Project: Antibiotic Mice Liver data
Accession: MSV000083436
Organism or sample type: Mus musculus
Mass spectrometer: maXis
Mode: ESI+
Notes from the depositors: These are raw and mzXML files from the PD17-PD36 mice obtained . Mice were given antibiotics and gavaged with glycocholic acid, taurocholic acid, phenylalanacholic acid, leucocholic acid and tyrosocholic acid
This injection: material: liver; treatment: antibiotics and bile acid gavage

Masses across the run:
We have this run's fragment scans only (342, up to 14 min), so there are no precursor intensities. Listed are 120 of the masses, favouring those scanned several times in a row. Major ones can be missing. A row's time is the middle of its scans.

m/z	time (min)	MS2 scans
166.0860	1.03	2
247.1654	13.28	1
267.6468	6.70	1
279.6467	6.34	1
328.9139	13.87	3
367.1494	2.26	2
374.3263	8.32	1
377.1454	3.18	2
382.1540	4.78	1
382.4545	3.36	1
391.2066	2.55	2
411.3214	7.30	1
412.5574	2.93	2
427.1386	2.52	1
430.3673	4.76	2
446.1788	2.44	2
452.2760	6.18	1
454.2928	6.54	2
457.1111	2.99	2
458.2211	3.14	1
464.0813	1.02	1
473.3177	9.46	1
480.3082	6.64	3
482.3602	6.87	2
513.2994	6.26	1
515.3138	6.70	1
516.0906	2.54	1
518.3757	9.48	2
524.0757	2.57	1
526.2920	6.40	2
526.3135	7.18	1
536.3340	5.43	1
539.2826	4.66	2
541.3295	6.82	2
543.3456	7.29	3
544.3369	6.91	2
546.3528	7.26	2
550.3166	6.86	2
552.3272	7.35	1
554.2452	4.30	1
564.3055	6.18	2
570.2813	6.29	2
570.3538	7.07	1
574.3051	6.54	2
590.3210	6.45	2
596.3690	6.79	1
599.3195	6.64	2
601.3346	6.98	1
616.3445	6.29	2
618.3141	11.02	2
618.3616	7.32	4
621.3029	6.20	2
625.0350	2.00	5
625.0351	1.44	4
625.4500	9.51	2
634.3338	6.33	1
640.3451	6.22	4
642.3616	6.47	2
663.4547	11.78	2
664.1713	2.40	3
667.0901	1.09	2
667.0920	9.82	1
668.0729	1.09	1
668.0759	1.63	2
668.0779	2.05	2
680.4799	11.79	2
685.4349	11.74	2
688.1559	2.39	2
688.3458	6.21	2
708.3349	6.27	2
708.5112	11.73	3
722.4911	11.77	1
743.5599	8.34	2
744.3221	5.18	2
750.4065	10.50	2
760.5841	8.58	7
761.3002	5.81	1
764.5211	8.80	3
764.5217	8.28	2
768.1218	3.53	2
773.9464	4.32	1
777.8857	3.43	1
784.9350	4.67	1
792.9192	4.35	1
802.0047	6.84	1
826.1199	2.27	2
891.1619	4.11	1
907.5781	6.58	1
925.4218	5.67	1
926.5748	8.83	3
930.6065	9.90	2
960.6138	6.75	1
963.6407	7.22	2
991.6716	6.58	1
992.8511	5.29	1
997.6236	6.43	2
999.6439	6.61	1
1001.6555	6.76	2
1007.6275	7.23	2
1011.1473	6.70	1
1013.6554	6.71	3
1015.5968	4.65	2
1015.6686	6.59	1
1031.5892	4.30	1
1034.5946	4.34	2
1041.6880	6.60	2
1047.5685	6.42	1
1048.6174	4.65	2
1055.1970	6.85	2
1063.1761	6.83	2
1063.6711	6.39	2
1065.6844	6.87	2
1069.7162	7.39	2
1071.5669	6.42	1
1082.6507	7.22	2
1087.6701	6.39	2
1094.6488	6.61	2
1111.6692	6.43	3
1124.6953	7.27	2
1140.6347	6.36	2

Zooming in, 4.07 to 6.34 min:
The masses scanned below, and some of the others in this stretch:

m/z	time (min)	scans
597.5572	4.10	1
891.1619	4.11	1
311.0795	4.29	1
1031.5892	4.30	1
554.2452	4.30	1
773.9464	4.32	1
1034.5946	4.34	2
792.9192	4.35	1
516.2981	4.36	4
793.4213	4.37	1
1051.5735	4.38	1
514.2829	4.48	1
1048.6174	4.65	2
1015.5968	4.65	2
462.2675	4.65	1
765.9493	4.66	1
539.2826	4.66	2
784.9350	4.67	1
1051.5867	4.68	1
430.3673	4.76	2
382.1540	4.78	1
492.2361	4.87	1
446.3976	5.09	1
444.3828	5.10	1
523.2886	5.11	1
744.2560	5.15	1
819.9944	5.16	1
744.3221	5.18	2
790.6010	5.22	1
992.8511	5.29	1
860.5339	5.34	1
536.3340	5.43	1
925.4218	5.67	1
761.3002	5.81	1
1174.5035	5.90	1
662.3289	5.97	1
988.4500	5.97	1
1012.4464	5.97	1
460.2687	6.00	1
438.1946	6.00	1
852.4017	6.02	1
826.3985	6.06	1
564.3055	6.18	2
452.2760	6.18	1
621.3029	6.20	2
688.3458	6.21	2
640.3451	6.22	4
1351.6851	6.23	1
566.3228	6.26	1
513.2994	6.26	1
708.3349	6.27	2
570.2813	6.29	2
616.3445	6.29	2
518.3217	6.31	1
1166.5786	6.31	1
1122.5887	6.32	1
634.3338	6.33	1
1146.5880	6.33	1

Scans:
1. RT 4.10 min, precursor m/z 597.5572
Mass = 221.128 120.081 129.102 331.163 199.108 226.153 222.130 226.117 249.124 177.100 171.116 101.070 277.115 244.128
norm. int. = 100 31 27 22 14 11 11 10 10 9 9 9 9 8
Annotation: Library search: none. Tentative formulas, best first: C36H73N2O4+, score 0.23. Low-mass fragments fit 129.102 C6H13N2O+, 120.081 C8H10N+, 101.070 C4H9N2O+.

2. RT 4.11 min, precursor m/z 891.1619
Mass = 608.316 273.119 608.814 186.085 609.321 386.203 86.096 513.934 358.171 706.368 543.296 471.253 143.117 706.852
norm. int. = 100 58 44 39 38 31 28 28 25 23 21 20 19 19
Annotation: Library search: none. Formula: undetermined. Low-mass fragments fit 86.096 C5H12N+.

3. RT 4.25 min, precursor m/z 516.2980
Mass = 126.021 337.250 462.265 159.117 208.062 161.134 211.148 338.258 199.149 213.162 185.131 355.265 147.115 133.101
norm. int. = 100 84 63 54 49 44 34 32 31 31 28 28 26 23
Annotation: Ion C26H46NO7S+, likely [M+H]+ of C26H45NO7S; structure open. Confidence 0.93. Likely class: Steroids and steroid derivatives.
Fragment ions: 126.021: C2H8NO3S+; 133.101: C10H13+; 147.115: C11H15+; 159.117: C12H15+; 208.062: C7H14NO4S+; 211.148: C16H19+; 213.162: C16H21+; 337.250: C24H33O+; 338.258: C24H34O+•; 355.265: C21H39O2S+; 462.265: C26H40NO4S+ (loss of 3 H2O)

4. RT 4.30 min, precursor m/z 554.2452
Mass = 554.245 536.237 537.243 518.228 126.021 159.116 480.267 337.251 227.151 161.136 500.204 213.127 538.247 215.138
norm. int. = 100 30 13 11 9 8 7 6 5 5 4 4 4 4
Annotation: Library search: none. Tentative formulas, best first: C30H37FN3O4S+, score 0.10. Low-mass fragments fit 159.116 C12H15+.

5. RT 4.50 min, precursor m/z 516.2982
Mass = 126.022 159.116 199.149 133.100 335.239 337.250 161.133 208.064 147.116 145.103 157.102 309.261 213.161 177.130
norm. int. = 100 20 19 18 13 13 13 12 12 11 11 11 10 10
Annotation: Formula C26H45NO7S, ion [M+H]+. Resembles taurohyocholic acid (CC(CCC(=O)NCCS(=O)(=O)O)C1CCC2C3C(O)C(O)C4CC(O)CCC4(C)C3CCC12C) but not peak for peak; possibly an isomer.
Fragment ions: 126.022: C2H8NO3S+; 145.103: C8H17S+; 147.116: C11H15+; 157.102: C12H13+; 159.116: C12H15+; 161.133: C12H17+; 177.130: C9H21OS+; 208.064: C7H14NO4S+; 337.250: C24H33O+

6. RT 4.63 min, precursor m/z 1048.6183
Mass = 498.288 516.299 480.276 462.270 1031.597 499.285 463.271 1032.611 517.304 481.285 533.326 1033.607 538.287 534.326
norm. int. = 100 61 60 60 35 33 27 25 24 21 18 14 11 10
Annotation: Best ion formula, uncertain: C52H94N3O14S2+. This ion alone may not settle the call. Confidence 0.82.

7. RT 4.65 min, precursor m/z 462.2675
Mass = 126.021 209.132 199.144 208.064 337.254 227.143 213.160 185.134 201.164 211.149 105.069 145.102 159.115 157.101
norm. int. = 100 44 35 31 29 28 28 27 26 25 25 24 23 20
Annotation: Best ion formula, uncertain: C26H40NO4S+. Confidence 0.64.
Fragment ions: 105.069: C8H9+; 126.021: C2H8NO3S+; 145.102: C11H13+; 157.101: C12H13+; 185.134: C11H21S+; 201.164: C15H21+; 208.064: C7H14NO4S+; 209.132: C16H17+; 227.143: C16H19O+; 337.254: C21H37OS+

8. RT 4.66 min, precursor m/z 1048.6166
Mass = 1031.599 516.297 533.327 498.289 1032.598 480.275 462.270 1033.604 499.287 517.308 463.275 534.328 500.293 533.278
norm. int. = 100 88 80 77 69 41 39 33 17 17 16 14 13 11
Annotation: Best ion formula, uncertain: C52H94N3O14S2+. This ion alone may not settle the call. Confidence 0.81.
Fragment ions: 1032.598: C52H92N2O14S2+•

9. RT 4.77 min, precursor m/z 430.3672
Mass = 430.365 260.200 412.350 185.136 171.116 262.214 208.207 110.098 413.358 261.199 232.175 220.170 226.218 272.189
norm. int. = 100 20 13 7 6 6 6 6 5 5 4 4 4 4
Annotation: Best ion formula, uncertain: C28H48NO2+. A better scan would help confirm this.

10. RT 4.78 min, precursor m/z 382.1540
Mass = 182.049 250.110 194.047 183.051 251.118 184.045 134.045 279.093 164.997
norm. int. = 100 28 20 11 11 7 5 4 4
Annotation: [M+H]+ of C16H23N5O4S, probably CSc1nc(NCC=C(C)C)c2ncn(C3OC(CO)C(O)C3O)c2n1. Confidence 0.76.
Chance of each structure for C16H23N5O4S [M+H]+: 76% CSc1nc(NCC=C(C)C)c2ncn(C3OC(CO)C(O)C3O)c2n1; 24% none of these
Fragment ions: 184.045: C5H6N5O3+; 194.047: C6H12NO4S+

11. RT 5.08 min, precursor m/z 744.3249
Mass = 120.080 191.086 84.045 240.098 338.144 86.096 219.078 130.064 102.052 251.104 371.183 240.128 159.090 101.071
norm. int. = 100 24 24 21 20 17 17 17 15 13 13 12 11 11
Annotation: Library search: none. Formula: undetermined. Low-mass fragments fit 120.080 C8H10N+, 101.071 C4H9N2O+, 86.096 C5H12N+.

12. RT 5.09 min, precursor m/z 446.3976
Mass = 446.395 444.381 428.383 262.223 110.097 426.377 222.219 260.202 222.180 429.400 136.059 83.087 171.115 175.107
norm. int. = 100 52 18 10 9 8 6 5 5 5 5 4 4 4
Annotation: Best ion formula, uncertain: C29H52NO2+. A better scan would help confirm this.

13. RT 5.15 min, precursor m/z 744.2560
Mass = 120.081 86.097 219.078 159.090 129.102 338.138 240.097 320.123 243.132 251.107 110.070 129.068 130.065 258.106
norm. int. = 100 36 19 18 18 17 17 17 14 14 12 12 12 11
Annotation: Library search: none. Formula: undetermined. Low-mass fragments fit 130.065 C9H8N+, 129.102 C6H13N2O+, 120.081 C8H10N+, 110.070 C5H8N3+, 86.097 C5H12N+.

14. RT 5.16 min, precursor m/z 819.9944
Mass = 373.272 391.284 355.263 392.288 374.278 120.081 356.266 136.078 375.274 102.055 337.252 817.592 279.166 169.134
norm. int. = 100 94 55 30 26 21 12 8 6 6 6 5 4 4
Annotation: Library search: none. Formula: undetermined. Low-mass fragments fit 120.081 C8H10N+, 102.055 C4H8NO2+.

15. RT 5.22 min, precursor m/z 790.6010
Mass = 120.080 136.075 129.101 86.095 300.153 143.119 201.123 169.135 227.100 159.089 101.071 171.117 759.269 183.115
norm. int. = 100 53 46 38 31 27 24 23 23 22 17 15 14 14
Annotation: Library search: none. Formula: undetermined. Low-mass fragments fit 171.117 C13H15+, 120.080 C8H10N+, 101.071 C4H9N2O+, 86.095 C5H12N+.

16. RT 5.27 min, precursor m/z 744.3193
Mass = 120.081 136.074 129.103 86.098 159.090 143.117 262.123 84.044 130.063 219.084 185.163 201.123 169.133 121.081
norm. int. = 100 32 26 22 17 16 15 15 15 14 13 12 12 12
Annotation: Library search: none. Formula: undetermined. Low-mass fragments fit 169.133 C9H17N2O+, 120.081 C8H10N+, 84.044 C4H6NO+.

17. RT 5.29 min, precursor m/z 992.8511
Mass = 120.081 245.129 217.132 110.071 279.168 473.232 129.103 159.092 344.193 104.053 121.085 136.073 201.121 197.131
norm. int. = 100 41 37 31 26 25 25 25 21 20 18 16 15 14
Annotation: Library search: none. Formula: undetermined. Low-mass fragments fit 129.103 C6H13N2O+, 120.081 C8H10N+.

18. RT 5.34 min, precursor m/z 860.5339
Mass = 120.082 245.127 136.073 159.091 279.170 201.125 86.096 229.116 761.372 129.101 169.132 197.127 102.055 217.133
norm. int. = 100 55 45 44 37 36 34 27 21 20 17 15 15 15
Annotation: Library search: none. Formula: undetermined. Low-mass fragments fit 159.091 C10H11N2+, 102.055 C4H8NO2+, 86.096 C5H12N+.

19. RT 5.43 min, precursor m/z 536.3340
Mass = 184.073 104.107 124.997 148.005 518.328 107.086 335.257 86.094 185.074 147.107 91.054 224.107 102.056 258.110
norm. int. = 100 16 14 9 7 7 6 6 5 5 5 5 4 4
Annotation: Likely the lipid PC 18:1 (C26H50NO8P, [M+H]+). Confidence 0.84.
Fragment ions: 91.054: C7H7+; 102.056: C4H8NO2+; 104.107: C5H14NO+; 107.086: C8H11+; 184.073: C5H15NO4P+; 224.107: C15H14NO+; 258.110: C8H21NO6P+; 335.257: C21H35O3+

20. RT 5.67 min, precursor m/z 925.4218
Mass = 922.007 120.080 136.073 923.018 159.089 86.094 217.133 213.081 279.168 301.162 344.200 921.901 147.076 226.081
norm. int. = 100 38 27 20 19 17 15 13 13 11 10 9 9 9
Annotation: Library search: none. Formula: undetermined. Low-mass fragments fit 120.080 C8H10N+.

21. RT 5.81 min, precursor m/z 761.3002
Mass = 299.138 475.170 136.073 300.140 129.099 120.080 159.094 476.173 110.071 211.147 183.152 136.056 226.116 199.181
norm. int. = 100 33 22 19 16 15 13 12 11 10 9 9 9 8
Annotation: Ion C39H45N4O12+, likely [M+H]+ of C39H44N4O12; structure open. Confidence 0.70.
Fragment ions: 110.071: C5H8N3+; 120.080: C8H10N+; 211.147: C16H19+; 299.138: C17H19N2O3+; 475.170: C23H27N2O9+

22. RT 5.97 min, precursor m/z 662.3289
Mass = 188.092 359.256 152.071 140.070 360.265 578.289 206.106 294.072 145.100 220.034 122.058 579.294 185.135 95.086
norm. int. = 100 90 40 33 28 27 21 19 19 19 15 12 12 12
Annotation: Best ion formula, uncertain: C31H53NO12P+. Confidence 0.67.
Chance of each structure for C31H52NO12P [M+H]+: 11% CCC=CCC=CCC=CCC=CCC=CCCCC(=O)OCC(O)COP(=O)(O)OCCNCC1(O)OCC(O)C(O)C1O (in silico); 5% CCC=CCC=CCC=CCC=CCC=CCCCC(=O)OC(CO)COP(=O)(O)OCCNCC1(O)OCC(O)C(O)C1O (in silico); 84% none of these
Fragment ions: 95.086: C7H11+; 140.070: C7H10NO2+; 152.071: C8H10NO2+; 188.092: C8H14NO4+; 294.072: C10H17NO7P+; 359.256: C23H35O3+; 360.265: C19H39NO3P+; 578.289: C30H45NO8P+

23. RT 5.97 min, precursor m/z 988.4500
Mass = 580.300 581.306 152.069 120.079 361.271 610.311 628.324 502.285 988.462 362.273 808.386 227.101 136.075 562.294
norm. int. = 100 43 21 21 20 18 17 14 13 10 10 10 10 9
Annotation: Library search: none. Formula: undetermined. Precursor loses C6H12O6 to 808.386.

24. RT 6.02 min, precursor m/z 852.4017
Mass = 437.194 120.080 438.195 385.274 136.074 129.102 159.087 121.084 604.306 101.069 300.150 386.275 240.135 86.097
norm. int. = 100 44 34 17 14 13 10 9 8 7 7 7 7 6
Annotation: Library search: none. Formula: undetermined. Low-mass fragments fit 120.080 C8H10N+, 86.097 C5H12N+.

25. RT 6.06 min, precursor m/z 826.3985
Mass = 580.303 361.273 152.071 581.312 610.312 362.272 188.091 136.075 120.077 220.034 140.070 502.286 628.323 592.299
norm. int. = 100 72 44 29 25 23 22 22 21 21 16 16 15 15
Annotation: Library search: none. Formula: undetermined. Low-mass fragments fit 152.071 C8H10NO2+.

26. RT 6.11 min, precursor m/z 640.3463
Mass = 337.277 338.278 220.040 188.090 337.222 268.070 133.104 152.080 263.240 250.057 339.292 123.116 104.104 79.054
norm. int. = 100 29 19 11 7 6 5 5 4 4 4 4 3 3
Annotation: Composition C29H55NO12P+; not identified further. Confidence 1.00.
Fragment ions: 188.090: C8H14NO4+; 337.222: C16H33O7+; 337.277: C24H35N+•

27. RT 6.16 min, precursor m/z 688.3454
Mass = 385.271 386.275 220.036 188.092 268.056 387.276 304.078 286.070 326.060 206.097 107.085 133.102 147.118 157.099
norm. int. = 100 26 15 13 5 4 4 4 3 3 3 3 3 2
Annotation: Best ion formula, uncertain: C33H55NO12P+. Confidence 0.66.
Chance of each structure for C33H54NO12P [M+H]+: 33% CCC=CCC=CCC=CCC=CCC=CCC=CCCC(=O)OC(CO)COP(=O)(O)OCCNCC1(O)OCC(O)C(O)C1O; 14% CCC=CCC=CCC=CCC=CCC=CCC=CCCC(=O)OCC(O)COP(=O)(O)OCCNCC1(O)OCC(O)C(O)C1O; 53% none of these
Fragment ions: 188.092: C8H14NO4+; 220.036: C7H11NO5P+; 268.056: C8H15NO7P+

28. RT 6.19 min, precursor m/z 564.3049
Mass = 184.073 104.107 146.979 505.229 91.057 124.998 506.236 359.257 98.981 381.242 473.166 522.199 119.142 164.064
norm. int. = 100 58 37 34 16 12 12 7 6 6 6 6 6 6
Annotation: Composition C28H48NNaO7P+; not identified further. Confidence 0.98.
Fragment ions: 104.107: C5H14NO+; 381.242: C25H33O3+; 505.229: C25H39NaO7P+ (loss of C3H9N); 506.236: C25H40NaO7P+•

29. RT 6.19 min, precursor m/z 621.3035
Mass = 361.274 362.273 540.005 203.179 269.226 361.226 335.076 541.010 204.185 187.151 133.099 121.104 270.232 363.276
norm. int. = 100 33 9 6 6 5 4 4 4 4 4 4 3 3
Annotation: Likely the lipid LPI 20:4 (C29H49O12P, [M+H]+). Confidence 0.81.
Fragment ions: 203.179: C15H23+; 269.226: C20H29+; 335.076: C16H15O8+; 361.274: C23H37O3+

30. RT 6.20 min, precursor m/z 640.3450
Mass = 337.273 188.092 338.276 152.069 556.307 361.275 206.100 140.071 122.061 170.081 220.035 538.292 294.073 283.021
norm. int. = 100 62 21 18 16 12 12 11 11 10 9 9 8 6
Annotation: Ion C29H55NO12P+, likely [M+H]+ of C29H54NO12P; structure open. Confidence 0.96. Likely class: Glycerophospholipids.
Chance of each structure for C29H54NO12P [M+H]+: 44% CCCCCC=CCC=CCCCCCCCC(=O)OCC(O)COP(=O)(O)OCCNCC1(O)OCC(O)C(O)C1O; 27% CCCCCC=CCC=CCCCCCCCC(=O)OC(CO)COP(=O)(O)OCCNCC1(O)OCC(O)C(O)C1O; 6% Hexosyl LPE 18:2, CCCCCC=CCC=CCCCCCCCC(=O)OC(CO)COP(=O)(O)OCCNC1OC(CO)C(O)C(O)C1O; 23% none of these
Fragment ions: 122.061: C7H8NO+; 140.071: C7H10NO2+; 152.069: C8H10NO2+; 170.081: C8H12NO3+; 188.092: C8H14NO4+; 206.100: C8H16NO5+; 220.035: C7H11NO5P+; 294.073: C10H17NO7P+; 337.273: C21H37O3+; 538.292: C28H45NO7P+

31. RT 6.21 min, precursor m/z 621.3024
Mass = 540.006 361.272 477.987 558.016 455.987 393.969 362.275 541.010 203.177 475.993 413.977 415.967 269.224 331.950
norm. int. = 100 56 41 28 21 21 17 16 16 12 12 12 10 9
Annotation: Composition C29H50O12P+; not identified further. Some main peaks are unassigned, so the spectrum may be mixed.

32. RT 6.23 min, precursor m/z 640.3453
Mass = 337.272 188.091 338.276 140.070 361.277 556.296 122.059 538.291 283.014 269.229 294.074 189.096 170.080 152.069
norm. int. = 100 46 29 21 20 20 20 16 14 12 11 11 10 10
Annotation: Ion C29H55NO12P+, likely [M+H]+ of C29H54NO12P; structure open. Confidence 0.94.
Chance of each structure for C29H54NO12P [M+H]+: 44% CCCCCC=CCC=CCCCCCCCC(=O)OCC(O)COP(=O)(O)OCCNCC1(O)OCC(O)C(O)C1O; 27% CCCCCC=CCC=CCCCCCCCC(=O)OC(CO)COP(=O)(O)OCCNCC1(O)OCC(O)C(O)C1O; 6% Hexosyl LPE 18:2, CCCCCC=CCC=CCCCCCCCC(=O)OC(CO)COP(=O)(O)OCCNC1OC(CO)C(O)C(O)C1O; 23% none of these
Fragment ions: 122.059: C7H8NO+; 140.070: C7H10NO2+; 152.069: C8H10NO2+; 170.080: C8H12NO3+; 188.091: C8H14NO4+; 283.014: C15H8O4P+; 337.272: C21H37O3+; 361.277: C26H35N+•; 538.291: C28H45NO7P+

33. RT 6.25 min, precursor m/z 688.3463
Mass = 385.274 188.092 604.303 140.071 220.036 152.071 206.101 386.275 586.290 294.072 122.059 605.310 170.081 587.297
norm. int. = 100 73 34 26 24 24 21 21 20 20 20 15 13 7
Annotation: Tentatively CCC=CCC=CCC=CCC=CCC=CCC=CCCC(=O)OC(CO)COP(=O)(O)OCCNCC1(O)OCC(O)C(O)C1O or a related isomer (C33H54NO12P, [M+H]+). Confidence 0.51.
Chance of each structure for C33H54NO12P [M+H]+: 37% CCC=CCC=CCC=CCC=CCC=CCC=CCCC(=O)OC(CO)COP(=O)(O)OCCNCC1(O)OCC(O)C(O)C1O; 33% CCC=CCC=CCC=CCC=CCC=CCC=CCCC(=O)OCC(O)COP(=O)(O)OCCNCC1(O)OCC(O)C(O)C1O; 30% none of these
Fragment ions: 122.059: C7H8NO+; 140.071: C7H10NO2+; 152.071: C8H10NO2+; 170.081: C8H12NO3+; 188.092: C8H14NO4+; 206.101: C8H16NO5+; 220.036: C7H11NO5P+; 294.072: C10H17NO7P+; 385.274: C25H37O3+; 586.290: C32H45NO7P+; 587.297: C29H48O10P+; 604.303: C32H47NO8P+

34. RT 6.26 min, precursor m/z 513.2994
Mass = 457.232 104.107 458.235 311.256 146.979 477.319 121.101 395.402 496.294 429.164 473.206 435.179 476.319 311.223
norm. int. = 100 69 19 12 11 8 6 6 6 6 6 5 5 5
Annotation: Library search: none. Formula: undetermined. Low-mass fragments fit 121.101 C9H13+, 104.107 C5H14NO+.

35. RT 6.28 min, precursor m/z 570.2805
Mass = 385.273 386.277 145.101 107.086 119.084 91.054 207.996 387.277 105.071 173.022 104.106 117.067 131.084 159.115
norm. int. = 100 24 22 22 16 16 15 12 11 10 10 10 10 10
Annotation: Tentative: LPS 22:6 (C28H44NO9P, [M+H]+). Double-bond position and branching are not determined.
Fragment ions: 91.054: C7H7+; 107.086: C8H11+; 119.084: C9H11+; 145.101: C11H13+; 385.273: C25H37O3+

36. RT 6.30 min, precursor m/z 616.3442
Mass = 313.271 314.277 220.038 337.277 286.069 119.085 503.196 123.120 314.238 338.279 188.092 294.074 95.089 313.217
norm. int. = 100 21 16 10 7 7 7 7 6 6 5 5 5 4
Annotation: Ion C27H55NO12P+, likely [M+H]+ of C27H54NO12P; structure open. Confidence 0.84.
Chance of each structure for C27H54NO12P [M+H]+: 23% CCCCCCCCCCCCCCCC(=O)OCC(O)COP(=O)(O)OCCNCC1(O)OCC(O)C(O)C1O; 10% CCCCCCCCCCCCCCCC(=O)OC(CO)COP(=O)(O)OCCNCC1(O)OCC(O)C(O)C1O; 67% none of these
Fragment ions: 119.085: C9H11+; 188.092: C8H14NO4+; 313.217: C21H29O2+; 313.271: C19H37O3+; 338.279: C17H41NO3P+

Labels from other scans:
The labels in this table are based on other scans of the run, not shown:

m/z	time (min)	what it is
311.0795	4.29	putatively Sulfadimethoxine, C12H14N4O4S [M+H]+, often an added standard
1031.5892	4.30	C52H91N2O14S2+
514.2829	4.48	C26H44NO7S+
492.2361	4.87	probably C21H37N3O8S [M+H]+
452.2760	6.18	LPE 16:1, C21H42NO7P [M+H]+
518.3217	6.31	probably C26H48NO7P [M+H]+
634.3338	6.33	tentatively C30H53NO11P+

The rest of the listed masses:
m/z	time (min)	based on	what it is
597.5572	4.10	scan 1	unknown
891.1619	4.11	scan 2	unknown
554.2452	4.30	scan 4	unknown
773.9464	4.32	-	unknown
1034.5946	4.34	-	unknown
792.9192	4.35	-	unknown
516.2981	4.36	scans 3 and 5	tentatively taurohyocholic acid or an isomer, C26H45NO7S [M+H]+
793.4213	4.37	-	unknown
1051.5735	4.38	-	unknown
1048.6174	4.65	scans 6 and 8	tentatively C52H94N3O14S2+
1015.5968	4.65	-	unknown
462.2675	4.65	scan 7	tentatively C26H40NO4S+
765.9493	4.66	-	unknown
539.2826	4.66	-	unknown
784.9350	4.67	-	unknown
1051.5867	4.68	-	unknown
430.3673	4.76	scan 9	tentatively C28H48NO2+
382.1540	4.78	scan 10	likely CSc1nc(NCC=C(C)C)c2ncn(C3OC(CO)C(O)C3O)c2n1, C16H23N5O4S [M+H]+
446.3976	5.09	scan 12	tentatively C29H52NO2+
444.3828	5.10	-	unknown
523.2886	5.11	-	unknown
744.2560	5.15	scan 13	unknown
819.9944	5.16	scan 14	unknown
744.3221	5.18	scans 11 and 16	unknown
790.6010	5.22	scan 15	unknown
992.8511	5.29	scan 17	unknown
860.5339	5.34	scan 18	unknown
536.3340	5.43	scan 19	likely PC 18:1, C26H50NO8P [M+H]+
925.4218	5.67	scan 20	unknown
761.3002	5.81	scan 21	probably C39H44N4O12 [M+H]+
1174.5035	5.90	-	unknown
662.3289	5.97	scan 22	tentatively C31H53NO12P+
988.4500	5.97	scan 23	unknown
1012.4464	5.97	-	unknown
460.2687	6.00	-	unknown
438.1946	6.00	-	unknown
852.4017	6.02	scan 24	unknown
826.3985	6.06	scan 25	unknown
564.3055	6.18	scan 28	C28H48NNaO7P+
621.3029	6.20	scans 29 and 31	likely LPI 20:4, C29H49O12P [M+H]+
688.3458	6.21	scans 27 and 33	tentatively CCC=CCC=CCC=CCC=CCC=CCC=CCCC(=O)OC(CO)COP(=O)(O)OCCNCC1(O)OCC(O)C(O)C1O or an isomer, C33H54NO12P [M+H]+
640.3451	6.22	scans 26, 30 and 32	probably C29H54NO12P [M+H]+
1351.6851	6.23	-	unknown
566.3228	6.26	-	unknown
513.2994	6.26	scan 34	unknown
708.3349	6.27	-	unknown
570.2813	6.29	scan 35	tentatively LPS 22:6 or an isomer, C28H44NO9P [M+H]+
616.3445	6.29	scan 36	probably C27H54NO12P [M+H]+
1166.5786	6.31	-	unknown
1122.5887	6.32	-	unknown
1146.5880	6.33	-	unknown